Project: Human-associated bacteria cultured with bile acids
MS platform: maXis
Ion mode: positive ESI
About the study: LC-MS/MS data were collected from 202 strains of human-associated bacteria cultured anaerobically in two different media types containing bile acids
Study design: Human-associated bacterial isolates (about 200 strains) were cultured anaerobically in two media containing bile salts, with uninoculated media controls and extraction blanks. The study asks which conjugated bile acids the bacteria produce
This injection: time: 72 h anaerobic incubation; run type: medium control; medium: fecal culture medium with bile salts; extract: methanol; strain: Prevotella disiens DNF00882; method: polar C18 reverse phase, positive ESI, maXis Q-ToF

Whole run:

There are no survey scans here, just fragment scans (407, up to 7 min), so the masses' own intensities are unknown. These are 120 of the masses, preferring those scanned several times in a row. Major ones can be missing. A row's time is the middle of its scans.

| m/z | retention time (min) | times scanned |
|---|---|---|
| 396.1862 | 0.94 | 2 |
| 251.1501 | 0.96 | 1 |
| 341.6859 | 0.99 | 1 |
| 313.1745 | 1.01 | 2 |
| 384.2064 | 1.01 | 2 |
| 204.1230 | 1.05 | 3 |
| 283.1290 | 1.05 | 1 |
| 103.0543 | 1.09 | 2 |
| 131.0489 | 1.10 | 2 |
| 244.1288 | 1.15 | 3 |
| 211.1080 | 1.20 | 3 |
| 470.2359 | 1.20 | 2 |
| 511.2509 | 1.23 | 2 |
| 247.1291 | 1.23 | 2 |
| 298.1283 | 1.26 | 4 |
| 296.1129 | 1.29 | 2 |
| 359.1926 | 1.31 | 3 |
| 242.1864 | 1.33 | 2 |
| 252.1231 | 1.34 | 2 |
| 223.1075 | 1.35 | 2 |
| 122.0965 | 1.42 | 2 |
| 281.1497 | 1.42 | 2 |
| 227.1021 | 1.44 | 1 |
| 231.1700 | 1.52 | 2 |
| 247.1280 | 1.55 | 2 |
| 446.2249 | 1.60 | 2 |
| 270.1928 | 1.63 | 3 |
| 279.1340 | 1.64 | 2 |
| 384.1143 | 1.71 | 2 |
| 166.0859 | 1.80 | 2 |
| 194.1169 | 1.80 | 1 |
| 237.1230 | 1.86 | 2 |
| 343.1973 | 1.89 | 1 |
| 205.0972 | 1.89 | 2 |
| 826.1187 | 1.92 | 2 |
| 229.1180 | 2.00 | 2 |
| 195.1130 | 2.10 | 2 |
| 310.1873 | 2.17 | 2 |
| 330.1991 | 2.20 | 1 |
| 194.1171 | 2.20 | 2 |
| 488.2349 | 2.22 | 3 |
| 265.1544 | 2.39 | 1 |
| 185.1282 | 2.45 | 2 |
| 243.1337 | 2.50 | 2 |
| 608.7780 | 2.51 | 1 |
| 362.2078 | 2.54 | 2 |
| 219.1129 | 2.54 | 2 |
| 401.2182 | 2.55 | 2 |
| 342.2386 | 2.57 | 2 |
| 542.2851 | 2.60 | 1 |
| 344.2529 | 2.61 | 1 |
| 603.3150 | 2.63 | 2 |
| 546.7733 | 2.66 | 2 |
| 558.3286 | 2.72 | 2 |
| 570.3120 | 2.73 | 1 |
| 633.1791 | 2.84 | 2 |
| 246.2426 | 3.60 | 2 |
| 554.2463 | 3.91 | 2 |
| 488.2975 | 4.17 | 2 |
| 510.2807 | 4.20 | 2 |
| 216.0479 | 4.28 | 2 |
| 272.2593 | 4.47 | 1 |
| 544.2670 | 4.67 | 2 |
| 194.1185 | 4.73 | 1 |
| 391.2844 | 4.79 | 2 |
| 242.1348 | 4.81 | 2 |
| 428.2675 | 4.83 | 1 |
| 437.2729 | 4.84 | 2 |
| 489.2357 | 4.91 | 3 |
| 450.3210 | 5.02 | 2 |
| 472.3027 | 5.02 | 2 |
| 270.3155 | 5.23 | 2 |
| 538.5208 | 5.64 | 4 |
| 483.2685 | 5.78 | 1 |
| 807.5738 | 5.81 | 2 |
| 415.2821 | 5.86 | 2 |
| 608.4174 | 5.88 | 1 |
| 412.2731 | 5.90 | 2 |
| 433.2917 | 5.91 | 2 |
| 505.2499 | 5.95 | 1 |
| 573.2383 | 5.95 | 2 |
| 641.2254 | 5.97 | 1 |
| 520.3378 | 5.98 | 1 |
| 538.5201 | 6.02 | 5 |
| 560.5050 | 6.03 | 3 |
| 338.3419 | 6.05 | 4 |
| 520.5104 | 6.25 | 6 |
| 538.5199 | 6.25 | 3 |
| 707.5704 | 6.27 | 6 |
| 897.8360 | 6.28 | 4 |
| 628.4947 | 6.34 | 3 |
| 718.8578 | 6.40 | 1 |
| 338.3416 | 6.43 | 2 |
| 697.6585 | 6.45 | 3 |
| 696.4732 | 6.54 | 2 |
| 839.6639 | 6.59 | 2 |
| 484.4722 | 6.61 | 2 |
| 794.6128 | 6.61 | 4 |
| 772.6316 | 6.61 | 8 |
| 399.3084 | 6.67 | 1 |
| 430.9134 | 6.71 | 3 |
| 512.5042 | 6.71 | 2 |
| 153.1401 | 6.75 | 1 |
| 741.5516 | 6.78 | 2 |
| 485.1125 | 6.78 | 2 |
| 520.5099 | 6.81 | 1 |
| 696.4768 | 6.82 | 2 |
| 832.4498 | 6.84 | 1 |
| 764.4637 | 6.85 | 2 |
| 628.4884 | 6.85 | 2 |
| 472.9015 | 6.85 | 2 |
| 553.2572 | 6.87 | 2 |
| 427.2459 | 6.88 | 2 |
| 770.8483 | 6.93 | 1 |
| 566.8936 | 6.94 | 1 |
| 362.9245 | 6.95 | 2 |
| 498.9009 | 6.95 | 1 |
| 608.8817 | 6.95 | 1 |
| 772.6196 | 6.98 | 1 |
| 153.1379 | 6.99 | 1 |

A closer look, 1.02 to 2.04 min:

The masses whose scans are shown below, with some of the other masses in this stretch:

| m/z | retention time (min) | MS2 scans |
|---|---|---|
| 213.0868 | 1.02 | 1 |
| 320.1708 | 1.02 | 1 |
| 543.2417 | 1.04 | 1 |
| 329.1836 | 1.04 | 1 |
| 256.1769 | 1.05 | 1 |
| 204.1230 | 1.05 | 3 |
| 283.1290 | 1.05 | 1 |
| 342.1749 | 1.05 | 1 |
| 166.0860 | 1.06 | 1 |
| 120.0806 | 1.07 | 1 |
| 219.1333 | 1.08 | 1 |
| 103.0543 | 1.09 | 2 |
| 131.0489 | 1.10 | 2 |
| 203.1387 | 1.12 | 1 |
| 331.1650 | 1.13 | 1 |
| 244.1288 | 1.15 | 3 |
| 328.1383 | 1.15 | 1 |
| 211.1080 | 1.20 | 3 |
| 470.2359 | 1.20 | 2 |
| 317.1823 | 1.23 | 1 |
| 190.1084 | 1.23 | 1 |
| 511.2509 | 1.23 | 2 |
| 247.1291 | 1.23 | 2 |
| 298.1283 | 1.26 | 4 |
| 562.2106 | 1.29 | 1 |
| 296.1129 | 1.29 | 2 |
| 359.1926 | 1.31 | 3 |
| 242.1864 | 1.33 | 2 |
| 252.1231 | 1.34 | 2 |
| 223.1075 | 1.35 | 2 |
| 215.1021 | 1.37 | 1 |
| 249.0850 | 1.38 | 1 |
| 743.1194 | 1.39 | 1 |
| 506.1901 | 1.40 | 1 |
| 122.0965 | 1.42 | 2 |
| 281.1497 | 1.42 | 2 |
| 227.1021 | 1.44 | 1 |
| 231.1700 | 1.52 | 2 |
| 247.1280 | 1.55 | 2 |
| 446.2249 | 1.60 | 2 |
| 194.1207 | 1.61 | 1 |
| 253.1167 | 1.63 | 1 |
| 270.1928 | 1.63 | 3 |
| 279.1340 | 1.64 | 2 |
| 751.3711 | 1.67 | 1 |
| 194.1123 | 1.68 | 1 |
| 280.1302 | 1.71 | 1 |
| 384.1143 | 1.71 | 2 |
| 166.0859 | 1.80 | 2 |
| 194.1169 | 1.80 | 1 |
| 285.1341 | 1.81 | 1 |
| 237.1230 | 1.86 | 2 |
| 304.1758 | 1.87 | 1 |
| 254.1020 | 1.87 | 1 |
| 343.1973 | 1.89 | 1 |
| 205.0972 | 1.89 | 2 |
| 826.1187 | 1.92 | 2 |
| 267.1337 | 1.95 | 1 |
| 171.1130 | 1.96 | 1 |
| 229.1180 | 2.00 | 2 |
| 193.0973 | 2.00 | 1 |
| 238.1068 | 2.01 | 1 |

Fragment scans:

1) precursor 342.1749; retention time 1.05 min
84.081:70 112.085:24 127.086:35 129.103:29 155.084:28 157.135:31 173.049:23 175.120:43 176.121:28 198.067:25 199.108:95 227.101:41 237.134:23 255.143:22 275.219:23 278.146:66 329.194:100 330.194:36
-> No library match. Formula: undetermined. Fragments with one fitting formula: 129.103 C6H13N2O+, 84.081 C5H10N+. Possible markers: 84.081 (lysine or pipecolate immonium).

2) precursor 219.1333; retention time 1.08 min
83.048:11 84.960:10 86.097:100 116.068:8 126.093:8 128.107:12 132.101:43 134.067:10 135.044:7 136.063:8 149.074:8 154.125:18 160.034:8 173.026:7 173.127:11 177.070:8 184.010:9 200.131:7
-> C9H19N2O4+; most likely C9H18N2O4 as [M+H]+. No structure assigned.
Assigned peaks:
  86.097 C5H12N+
  128.107 C7H14NO+
  132.101 C6H14NO2+
Structure candidates for C9H18N2O4 [M+H]+, most likely first:
  Serylleucine, CC(C)CC(NC(=O)C(N)CO)C(=O)O, p=0.16
  other, p=0.84

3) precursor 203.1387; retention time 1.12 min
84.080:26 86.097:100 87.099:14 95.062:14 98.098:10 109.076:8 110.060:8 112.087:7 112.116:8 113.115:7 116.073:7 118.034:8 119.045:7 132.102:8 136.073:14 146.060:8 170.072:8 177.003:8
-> C9H19N2O3+; most likely C9H18N2O3 as [M+H]+. No structure assigned.
Assigned peaks:
  84.080 C5H10N+
  86.097 C5H12N+
  109.076 C6H9N2+
  110.060 C6H8NO+
  119.045 C3H7N2O3+
  132.102 C6H14NO2+

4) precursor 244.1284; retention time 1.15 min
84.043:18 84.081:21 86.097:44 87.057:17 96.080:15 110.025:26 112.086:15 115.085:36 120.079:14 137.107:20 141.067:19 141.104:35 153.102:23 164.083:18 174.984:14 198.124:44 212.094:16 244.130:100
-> Ion formula probably C10H18N3O4+. This scan alone may not settle the call.

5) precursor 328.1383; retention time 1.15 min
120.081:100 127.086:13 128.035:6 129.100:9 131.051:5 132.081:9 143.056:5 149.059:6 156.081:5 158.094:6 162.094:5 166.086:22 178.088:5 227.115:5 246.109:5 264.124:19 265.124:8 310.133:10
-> Ion formula probably C15H22NO7+. Likely class: Carboxylic acids and derivatives.
Assigned peaks:
  120.081 C8H10N+
  132.081 C9H10N+
  149.059 C9H9O2+
  156.081 C11H10N+
  166.086 C9H12NO2+
  264.124 C14H18NO4+

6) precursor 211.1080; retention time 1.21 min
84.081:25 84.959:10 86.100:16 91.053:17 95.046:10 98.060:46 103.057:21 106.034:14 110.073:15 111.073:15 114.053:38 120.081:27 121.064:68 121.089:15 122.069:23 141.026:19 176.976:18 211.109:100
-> Ion formula probably C10H15N2O3+. This scan alone may not settle the call.

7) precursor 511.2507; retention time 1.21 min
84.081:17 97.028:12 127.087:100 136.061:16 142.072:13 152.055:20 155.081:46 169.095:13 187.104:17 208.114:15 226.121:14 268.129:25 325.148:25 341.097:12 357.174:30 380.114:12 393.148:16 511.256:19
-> Tentatively CC(NC(=O)C1CCCN1C(=O)CNC(=O)C1CC(O)CN1C(=O)C1CCCN1C(=O)CN)C(=O)O or a related isomer (C22H34N6O8, [M+H]+). This scan alone may not settle the call.
Assigned peaks:
  84.081 C5H10N+
  97.028 C5H5O2+
  127.087 C6H11N2O+
  152.055 C4H10NO5+
  155.081 C7H11N2O2+
  268.129 C12H18N3O4+
  357.174 C10H25N6O8+
  511.256 C22H35N6O8+ (precursor)
Structure candidates for C22H34N6O8 [M+H]+, most likely first:
  CC(NC(=O)C1CCCN1C(=O)CNC(=O)C1CC(O)CN1C(=O)C1CCCN1C(=O)CN)C(=O)O, p=0.36
  other, p=0.64

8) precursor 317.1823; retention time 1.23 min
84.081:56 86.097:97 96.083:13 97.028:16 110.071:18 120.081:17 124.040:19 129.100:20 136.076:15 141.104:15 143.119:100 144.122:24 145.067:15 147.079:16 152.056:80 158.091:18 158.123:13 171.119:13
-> C13H25N4O5+; most likely C13H24N4O5 as [M+H]+. No structure assigned. This scan alone may not settle the call.
Assigned peaks:
  84.081 C5H10N+
  86.097 C5H12N+
  97.028 C5H5O2+
  110.071 C5H8N3+
  120.081 C8H10N+
  124.040 C6H6NO2+
  136.076 C8H10NO+
  147.079 C8H9N3+•
  152.056 C4H10NO5+
Structure candidates for C13H24N4O5 [M+H]+, most likely first:
  Gly-Leu-Gln, CC(C)CC(NC(=O)CN)C(=O)NC(CCC(N)=O)C(=O)O, p=0.14
  Gly-Ile-Gln, CCC(C)C(NC(=O)CN)C(=O)NC(CCC(N)=O)C(=O)O, p=0.10
  other, p=0.76

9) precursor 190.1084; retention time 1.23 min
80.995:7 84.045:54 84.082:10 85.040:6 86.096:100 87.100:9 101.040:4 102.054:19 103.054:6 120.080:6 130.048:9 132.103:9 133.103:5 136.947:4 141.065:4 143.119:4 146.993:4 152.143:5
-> Composition C8H16NO4+; not identified further. This scan alone may not settle the call.
Assigned peaks:
  84.045 C4H6NO+
  84.082 C5H10N+
  86.096 C5H12N+
  102.054 C4H8NO2+

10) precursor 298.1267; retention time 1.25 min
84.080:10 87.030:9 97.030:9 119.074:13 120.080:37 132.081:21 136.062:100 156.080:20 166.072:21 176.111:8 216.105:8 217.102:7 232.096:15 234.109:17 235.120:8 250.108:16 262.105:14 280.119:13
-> C14H20NO6+; most likely C14H19NO6 as [M+H]+. No structure assigned. This scan alone may not settle the call.
Assigned peaks:
  84.080 C5H10N+
  119.074 C8H9N+•
  120.080 C8H10N+
  132.081 C9H10N+
  156.080 C11H10N+
  166.072 C5H12NO5+
  232.096 C13H14NO3+
  250.108 C13H16NO4+
  280.119 C14H18NO5+
Structure candidates for C14H19NO6 [M+H]+, most likely first:
  O=C(O)C(Cc1ccccc1)NCC(=O)C(O)C(O)CO, p=0.14
  O=C(O)C(Cc1ccccc1)NCC1(O)OCC(O)C1O, p=0.11
  other, p=0.75

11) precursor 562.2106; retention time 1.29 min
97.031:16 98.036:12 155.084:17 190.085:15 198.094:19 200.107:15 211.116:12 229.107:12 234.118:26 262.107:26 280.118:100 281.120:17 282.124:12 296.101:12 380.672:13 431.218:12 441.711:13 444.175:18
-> Ion formula probably C24H36NO14+. This scan alone may not settle the call.

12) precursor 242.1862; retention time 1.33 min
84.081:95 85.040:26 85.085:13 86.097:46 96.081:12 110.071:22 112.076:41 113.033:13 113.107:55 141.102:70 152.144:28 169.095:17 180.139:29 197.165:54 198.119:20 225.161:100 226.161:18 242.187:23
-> C12H24N3O2+; most likely C12H23N3O2 as [M+H]+. No structure assigned. Likely class: Carboxylic acids and derivatives.
Assigned peaks:
  84.081 C5H10N+
  85.040 C3H5N2O+
  86.097 C5H12N+
  96.081 C6H10N+
  110.071 C5H8N3+
  112.076 C6H10NO+
  113.107 C6H13N2+
  141.102 C7H13N2O+
  152.144 C10H18N+
  180.139 C11H18NO+
  197.165 C11H21N2O+
  242.187 C12H24N3O2+ (precursor)
Structure candidates for C12H23N3O2 [M+H]+, most likely first:
  3-(4-aminobutyl)-6-(2-methylpropyl)piperazine-2,5-dione, CC(C)CC1NC(=O)C(CCCCN)NC1=O, p=0.27
  3-(4-aminobutyl)-6-[(2S)-butan-2-yl]piperazine-2,5-dione, CCC(C)C1NC(=O)C(CCCCN)NC1=O (in silico), p=0.08
  other, p=0.65

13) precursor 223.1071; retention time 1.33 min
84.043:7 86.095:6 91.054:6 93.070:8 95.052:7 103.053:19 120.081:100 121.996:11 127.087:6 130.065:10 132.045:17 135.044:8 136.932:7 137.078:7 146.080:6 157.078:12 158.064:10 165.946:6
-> C11H15N2O3+; most likely C11H14N2O3 as [M+H]+. No structure assigned.
Assigned peaks:
  91.054 C7H7+
  93.070 C7H9+
  103.053 C8H7+
  120.081 C8H10N+
  127.087 C6H11N2O+
  130.065 C9H8N+
  132.045 C8H6NO+
  135.044 C8H7O2+

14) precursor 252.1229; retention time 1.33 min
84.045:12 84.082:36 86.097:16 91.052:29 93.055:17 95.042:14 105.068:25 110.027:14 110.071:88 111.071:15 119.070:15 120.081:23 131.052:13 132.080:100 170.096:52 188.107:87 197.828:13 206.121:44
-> Ion formula probably C13H18NO4+.

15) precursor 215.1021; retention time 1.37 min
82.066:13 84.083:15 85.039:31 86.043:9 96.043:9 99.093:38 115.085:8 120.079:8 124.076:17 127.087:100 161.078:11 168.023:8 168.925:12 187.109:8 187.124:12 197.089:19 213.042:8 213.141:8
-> Ion formula probably C9H15N2O4+.
Assigned peaks:
  82.066 C5H8N+
  85.039 C3H5N2O+
  99.093 C5H11N2+
  124.076 C7H10NO+
  127.087 C6H11N2O+
  187.109 C8H15N2O3+

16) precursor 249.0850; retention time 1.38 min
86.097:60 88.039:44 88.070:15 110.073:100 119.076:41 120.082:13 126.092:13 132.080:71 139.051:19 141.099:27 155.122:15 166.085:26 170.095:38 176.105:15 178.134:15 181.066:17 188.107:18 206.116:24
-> Ion formula probably C10H14N2NaO4+.
Assigned peaks:
  86.097 C5H12N+
  88.039 C3H6NO2+
  126.092 C7H12NO+
  132.080 C9H10N+
  166.085 C7H13NNaO2+
Structure candidates for C10H14N2O4 [M+Na]+, most likely first:
  Carbidopa, CC(Cc1ccc(O)c(O)c1)(NN)C(=O)O, p=0.26
  Porphobilinogen, NCc1[nH]cc(CCC(=O)O)c1CC(=O)O, p=0.04
  other, p=0.70

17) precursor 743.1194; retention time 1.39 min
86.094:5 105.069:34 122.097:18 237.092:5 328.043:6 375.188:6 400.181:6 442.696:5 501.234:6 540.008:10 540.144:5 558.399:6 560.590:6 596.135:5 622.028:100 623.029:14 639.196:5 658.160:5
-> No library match. Formula: undetermined. Fragments with one fitting formula: 122.097 C8H12N+, 105.069 C8H9+.

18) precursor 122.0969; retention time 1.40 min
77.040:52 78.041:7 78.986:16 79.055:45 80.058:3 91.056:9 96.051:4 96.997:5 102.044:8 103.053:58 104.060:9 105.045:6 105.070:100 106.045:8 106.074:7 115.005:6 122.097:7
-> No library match. Formula: undetermined. Losses from the precursor: NH3 to 105.070, C2H7N to 77.040. Fragments with one fitting formula: 105.070 C8H9+, 79.055 C6H7+.

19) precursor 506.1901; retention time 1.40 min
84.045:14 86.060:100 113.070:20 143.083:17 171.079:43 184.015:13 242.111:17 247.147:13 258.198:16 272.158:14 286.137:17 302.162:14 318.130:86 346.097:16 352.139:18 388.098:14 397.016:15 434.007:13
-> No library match. Formula: undetermined. Fragments with one fitting formula: 86.060 C4H8NO+, 84.045 C4H6NO+.

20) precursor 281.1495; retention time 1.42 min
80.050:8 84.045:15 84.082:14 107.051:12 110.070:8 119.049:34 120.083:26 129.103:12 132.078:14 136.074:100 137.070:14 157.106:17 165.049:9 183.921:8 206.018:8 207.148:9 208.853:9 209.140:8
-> C14H21N2O4+; most likely C14H20N2O4 as [M+H]+. No structure assigned.
Assigned peaks:
  80.050 C5H6N+
  84.045 C4H6NO+
  84.082 C5H10N+
  119.049 C8H7O+
  129.103 C6H13N2O+
  137.070 C7H9N2O+
  207.148 C12H19N2O+
Structure candidates for C14H20N2O4 [M+H]+, most likely first:
  Tyrosyl-Valine, CC(C)C(NC(=O)C(N)Cc1ccc(O)cc1)C(=O)O, p=0.07
  CCOC(=O)C(Cc1ccc(O)cc1)NC(=O)C(C)N, p=0.03
  other, p=0.90

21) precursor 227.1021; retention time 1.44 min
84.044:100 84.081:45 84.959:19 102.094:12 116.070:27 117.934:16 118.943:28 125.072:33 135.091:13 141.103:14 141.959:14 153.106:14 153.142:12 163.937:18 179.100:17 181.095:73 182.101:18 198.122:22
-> Ion formula probably C10H15N2O4+.

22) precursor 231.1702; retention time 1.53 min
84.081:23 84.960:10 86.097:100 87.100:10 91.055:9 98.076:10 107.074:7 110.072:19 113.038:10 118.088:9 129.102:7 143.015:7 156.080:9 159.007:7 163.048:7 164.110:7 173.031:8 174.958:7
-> C11H23N2O3+; most likely C11H22N2O3 as [M+H]+. No structure assigned.
Assigned peaks:
  84.081 C5H10N+
  86.097 C5H12N+
  113.038 C9H5+
  129.102 C6H13N2O+

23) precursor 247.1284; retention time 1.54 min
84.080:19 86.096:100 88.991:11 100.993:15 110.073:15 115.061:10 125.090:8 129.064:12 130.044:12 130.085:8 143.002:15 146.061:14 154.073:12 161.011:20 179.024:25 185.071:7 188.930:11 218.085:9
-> C10H19N2O5+; most likely C10H18N2O5 as [M+H]+. No structure assigned. This scan alone may not settle the call.
Assigned peaks:
  84.080 C5H10N+
  86.096 C5H12N+
  130.085 C6H12NO2+
  146.061 C9H8NO+
  154.073 C7H10N2O2+•
Structure candidates for C10H18N2O5 [M+H]+, most likely first:
  aspartylleucine, CC(C)CC(NC(=O)C(N)CC(=O)O)C(=O)O, p=0.13
  beta-Aspartylleucine, CC(C)CC(NC(=O)CC(N)C(=O)O)C(=O)O, p=0.06
  Asp-Ile, CCC(C)C(NC(=O)C(N)CC(=O)O)C(=O)O, p=0.05
  Leu-Asp, CC(C)CC(N)C(=O)NC(CC(=O)O)C(=O)O, p=0.04
  other, p=0.72

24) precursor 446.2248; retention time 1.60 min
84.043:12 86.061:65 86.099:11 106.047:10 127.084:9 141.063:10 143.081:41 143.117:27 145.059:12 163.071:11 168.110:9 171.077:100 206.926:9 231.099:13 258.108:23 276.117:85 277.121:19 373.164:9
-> C18H32N5O8+; most likely C18H31N5O8 as [M+H]+. No structure assigned. This scan alone may not settle the call.
Assigned peaks:
  86.061 C4H8NO+
  143.081 C6H11N2O2+
  163.071 C5H11N2O4+
  171.077 C7H11N2O3+
  231.099 C9H15N2O5+
  258.108 C10H16N3O5+
Structure candidates for C18H31N5O8 [M+H]+, most likely first:
  CC(C)CC(NC(=O)CN)C(=O)N1CC(O)CC1C(=O)NCC(=O)NC(CO)C(=O)O (in silico), p=0.07
  CCC(C)C(NC(=O)CN)C(=O)N1CC(O)CC1C(=O)NCC(=O)NC(CO)C(=O)O (in silico), p=0.03
  other, p=0.90

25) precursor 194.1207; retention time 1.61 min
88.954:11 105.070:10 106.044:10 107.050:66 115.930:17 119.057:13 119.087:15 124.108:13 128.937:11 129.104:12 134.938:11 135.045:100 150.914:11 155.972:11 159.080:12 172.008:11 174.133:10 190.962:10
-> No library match. Formula: undetermined.

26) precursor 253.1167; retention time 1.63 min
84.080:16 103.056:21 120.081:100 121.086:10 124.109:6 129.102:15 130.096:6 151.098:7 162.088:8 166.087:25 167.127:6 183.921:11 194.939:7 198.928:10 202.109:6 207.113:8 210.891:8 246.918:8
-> C12H17N2O4+; most likely C12H16N2O4 as [M+H]+. No structure assigned. This scan alone may not settle the call.
Assigned peaks:
  84.080 C5H10N+
  120.081 C8H10N+
  129.102 C6H13N2O+
  166.087 C9H12NO2+
  207.113 C11H15N2O2+
Structure candidates for C12H16N2O4 [M+H]+, most likely first:
  Ser-phe, NC(CO)C(=O)NC(Cc1ccccc1)C(=O)O, p=0.06
  H-Phe-Ser-OH, NC(Cc1ccccc1)C(=O)NC(CO)C(=O)O, p=0.05
  NCC(O)C(=O)NC(Cc1ccccc1)C(=O)O (in silico), p=0.03
  other, p=0.86

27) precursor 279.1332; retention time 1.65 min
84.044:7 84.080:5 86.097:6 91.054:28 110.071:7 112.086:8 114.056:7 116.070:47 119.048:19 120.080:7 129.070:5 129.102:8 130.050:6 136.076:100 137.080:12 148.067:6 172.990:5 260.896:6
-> [M+H]+ of C14H18N2O4; probably tyrosyl-proline, NC(Cc1ccc(O)cc1)C(=O)N1CCCC1C(=O)O or a near isomer.
Assigned peaks:
  84.044 C4H6NO+
  84.080 C5H10N+
  86.097 C5H12N+
  91.054 C7H7+
  116.070 C5H10NO2+
  119.048 C8H7O+
  129.070 C10H9+
  129.102 C6H13N2O+
  130.050 C5H8NO3+
  136.076 C8H10NO+

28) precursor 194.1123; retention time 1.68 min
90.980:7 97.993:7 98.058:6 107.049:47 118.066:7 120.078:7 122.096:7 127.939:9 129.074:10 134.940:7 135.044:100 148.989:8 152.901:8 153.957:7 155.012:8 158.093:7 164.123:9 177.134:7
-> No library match. Formula: undetermined.

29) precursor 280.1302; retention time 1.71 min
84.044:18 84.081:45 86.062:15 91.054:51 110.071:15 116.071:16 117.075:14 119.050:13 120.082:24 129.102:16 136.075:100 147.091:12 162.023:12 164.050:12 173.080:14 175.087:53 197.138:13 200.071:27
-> Tentatively asparaginyl-phenylalanine, NC(=O)CC(N)C(=O)NC(Cc1ccccc1)C(=O)O or a related isomer (C13H17N3O4, [M+H]+). This scan alone may not settle the call.
Assigned peaks:
  84.044 C4H6NO+
  84.081 C5H10N+
  91.054 C7H7+
  110.071 C5H8N3+
  116.071 C5H10NO2+
  129.102 C6H13N2O+
  136.075 C8H10NO+
  147.091 C9H11N2+
  173.080 C8H13O4+
  175.087 C10H11N2O+
  200.071 C12H10NO2+

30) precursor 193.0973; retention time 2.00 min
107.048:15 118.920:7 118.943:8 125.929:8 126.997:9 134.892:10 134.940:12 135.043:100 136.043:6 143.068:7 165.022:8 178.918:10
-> Ion formula probably C10H13N2O2+.
Assigned peaks:
  107.048 C7H7O+
  135.043 C8H7O2+

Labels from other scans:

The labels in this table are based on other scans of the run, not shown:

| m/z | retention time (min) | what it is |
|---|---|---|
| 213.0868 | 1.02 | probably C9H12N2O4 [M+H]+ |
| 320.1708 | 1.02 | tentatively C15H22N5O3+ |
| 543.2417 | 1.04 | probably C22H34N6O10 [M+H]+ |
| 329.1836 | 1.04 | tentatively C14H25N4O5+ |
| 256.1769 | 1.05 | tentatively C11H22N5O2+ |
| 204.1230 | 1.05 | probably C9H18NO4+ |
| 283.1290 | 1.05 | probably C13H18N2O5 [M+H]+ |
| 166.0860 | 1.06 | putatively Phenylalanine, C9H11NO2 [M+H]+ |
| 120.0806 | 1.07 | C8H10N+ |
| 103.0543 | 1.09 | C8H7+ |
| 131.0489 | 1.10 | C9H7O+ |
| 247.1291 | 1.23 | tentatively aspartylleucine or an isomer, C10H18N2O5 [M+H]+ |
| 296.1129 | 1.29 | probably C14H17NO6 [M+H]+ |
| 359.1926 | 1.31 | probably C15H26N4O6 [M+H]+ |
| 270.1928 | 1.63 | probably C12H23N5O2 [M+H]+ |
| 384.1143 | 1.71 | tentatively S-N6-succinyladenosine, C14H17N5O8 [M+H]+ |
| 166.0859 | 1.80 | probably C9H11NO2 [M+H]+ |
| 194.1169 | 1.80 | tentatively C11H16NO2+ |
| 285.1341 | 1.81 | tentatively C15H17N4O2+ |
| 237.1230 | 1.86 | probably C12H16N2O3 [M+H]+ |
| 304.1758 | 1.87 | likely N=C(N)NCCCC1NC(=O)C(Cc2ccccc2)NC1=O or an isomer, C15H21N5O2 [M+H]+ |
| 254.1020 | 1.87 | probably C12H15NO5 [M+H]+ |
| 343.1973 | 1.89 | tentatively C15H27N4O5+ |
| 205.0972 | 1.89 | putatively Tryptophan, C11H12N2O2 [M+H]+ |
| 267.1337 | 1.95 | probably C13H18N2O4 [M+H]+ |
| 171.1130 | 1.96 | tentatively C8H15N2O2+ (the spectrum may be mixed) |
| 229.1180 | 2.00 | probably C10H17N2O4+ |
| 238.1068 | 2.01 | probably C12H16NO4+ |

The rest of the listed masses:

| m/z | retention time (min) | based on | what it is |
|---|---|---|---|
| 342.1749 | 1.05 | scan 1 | no label |
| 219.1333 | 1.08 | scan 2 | probably C9H18N2O4 [M+H]+ |
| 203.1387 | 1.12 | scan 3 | probably C9H18N2O3 [M+H]+ |
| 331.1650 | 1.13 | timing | probably [2M+H]+ of the molecule that gives 166.0860 (putatively Phenylalanine) |
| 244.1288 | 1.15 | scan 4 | tentatively C10H18N3O4+ |
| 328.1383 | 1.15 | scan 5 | tentatively C15H22NO7+ |
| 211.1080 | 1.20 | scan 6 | tentatively C10H15N2O3+ |
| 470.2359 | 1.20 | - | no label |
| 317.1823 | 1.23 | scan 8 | probably C13H24N4O5 [M+H]+ |
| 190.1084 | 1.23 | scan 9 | probably C8H16NO4+ |
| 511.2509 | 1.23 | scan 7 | tentatively CC(NC(=O)C1CCCN1C(=O)CNC(=O)C1CC(O)CN1C(=O)C1CCCN1C(=O)CN)C(=O)O or an isomer, C22H34N6O8 [M+H]+ |
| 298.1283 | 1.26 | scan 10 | probably C14H19NO6 [M+H]+ |
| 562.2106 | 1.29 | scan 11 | tentatively C24H36NO14+ |
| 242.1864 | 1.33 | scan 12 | probably C12H23N3O2 [M+H]+ |
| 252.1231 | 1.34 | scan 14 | tentatively C13H18NO4+ |
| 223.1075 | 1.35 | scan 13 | probably C11H14N2O3 [M+H]+ |
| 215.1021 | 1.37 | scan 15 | tentatively C9H15N2O4+ |
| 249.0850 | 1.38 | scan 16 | tentatively C10H14N2NaO4+ |
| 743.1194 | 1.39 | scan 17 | no label |
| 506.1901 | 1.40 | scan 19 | no label |
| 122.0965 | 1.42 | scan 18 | no label |
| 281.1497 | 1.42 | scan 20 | probably C14H20N2O4 [M+H]+ |
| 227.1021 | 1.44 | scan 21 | tentatively C10H15N2O4+ |
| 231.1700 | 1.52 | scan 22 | probably C11H22N2O3 [M+H]+ |
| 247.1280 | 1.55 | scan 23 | probably C10H18N2O5 [M+H]+ |
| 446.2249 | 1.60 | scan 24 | probably C18H31N5O8 [M+H]+ |
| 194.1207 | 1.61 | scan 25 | no label |
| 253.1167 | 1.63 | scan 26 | probably C12H16N2O4 [M+H]+ |
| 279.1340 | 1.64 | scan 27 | likely tyrosyl-proline or an isomer, C14H18N2O4 [M+H]+ |
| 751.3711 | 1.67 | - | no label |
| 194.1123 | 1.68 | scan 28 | no label |
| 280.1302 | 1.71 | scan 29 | tentatively asparaginyl-phenylalanine or an isomer, C13H17N3O4 [M+H]+ |
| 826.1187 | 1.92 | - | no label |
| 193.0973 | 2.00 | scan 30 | tentatively C10H13N2O2+ |

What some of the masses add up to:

- At 1.06 min, 2 masses probably come from one molecule, putatively Phenylalanine (C9H11NO2): 166.0860 [M+H]+ and 331.1650 [2M+H]+.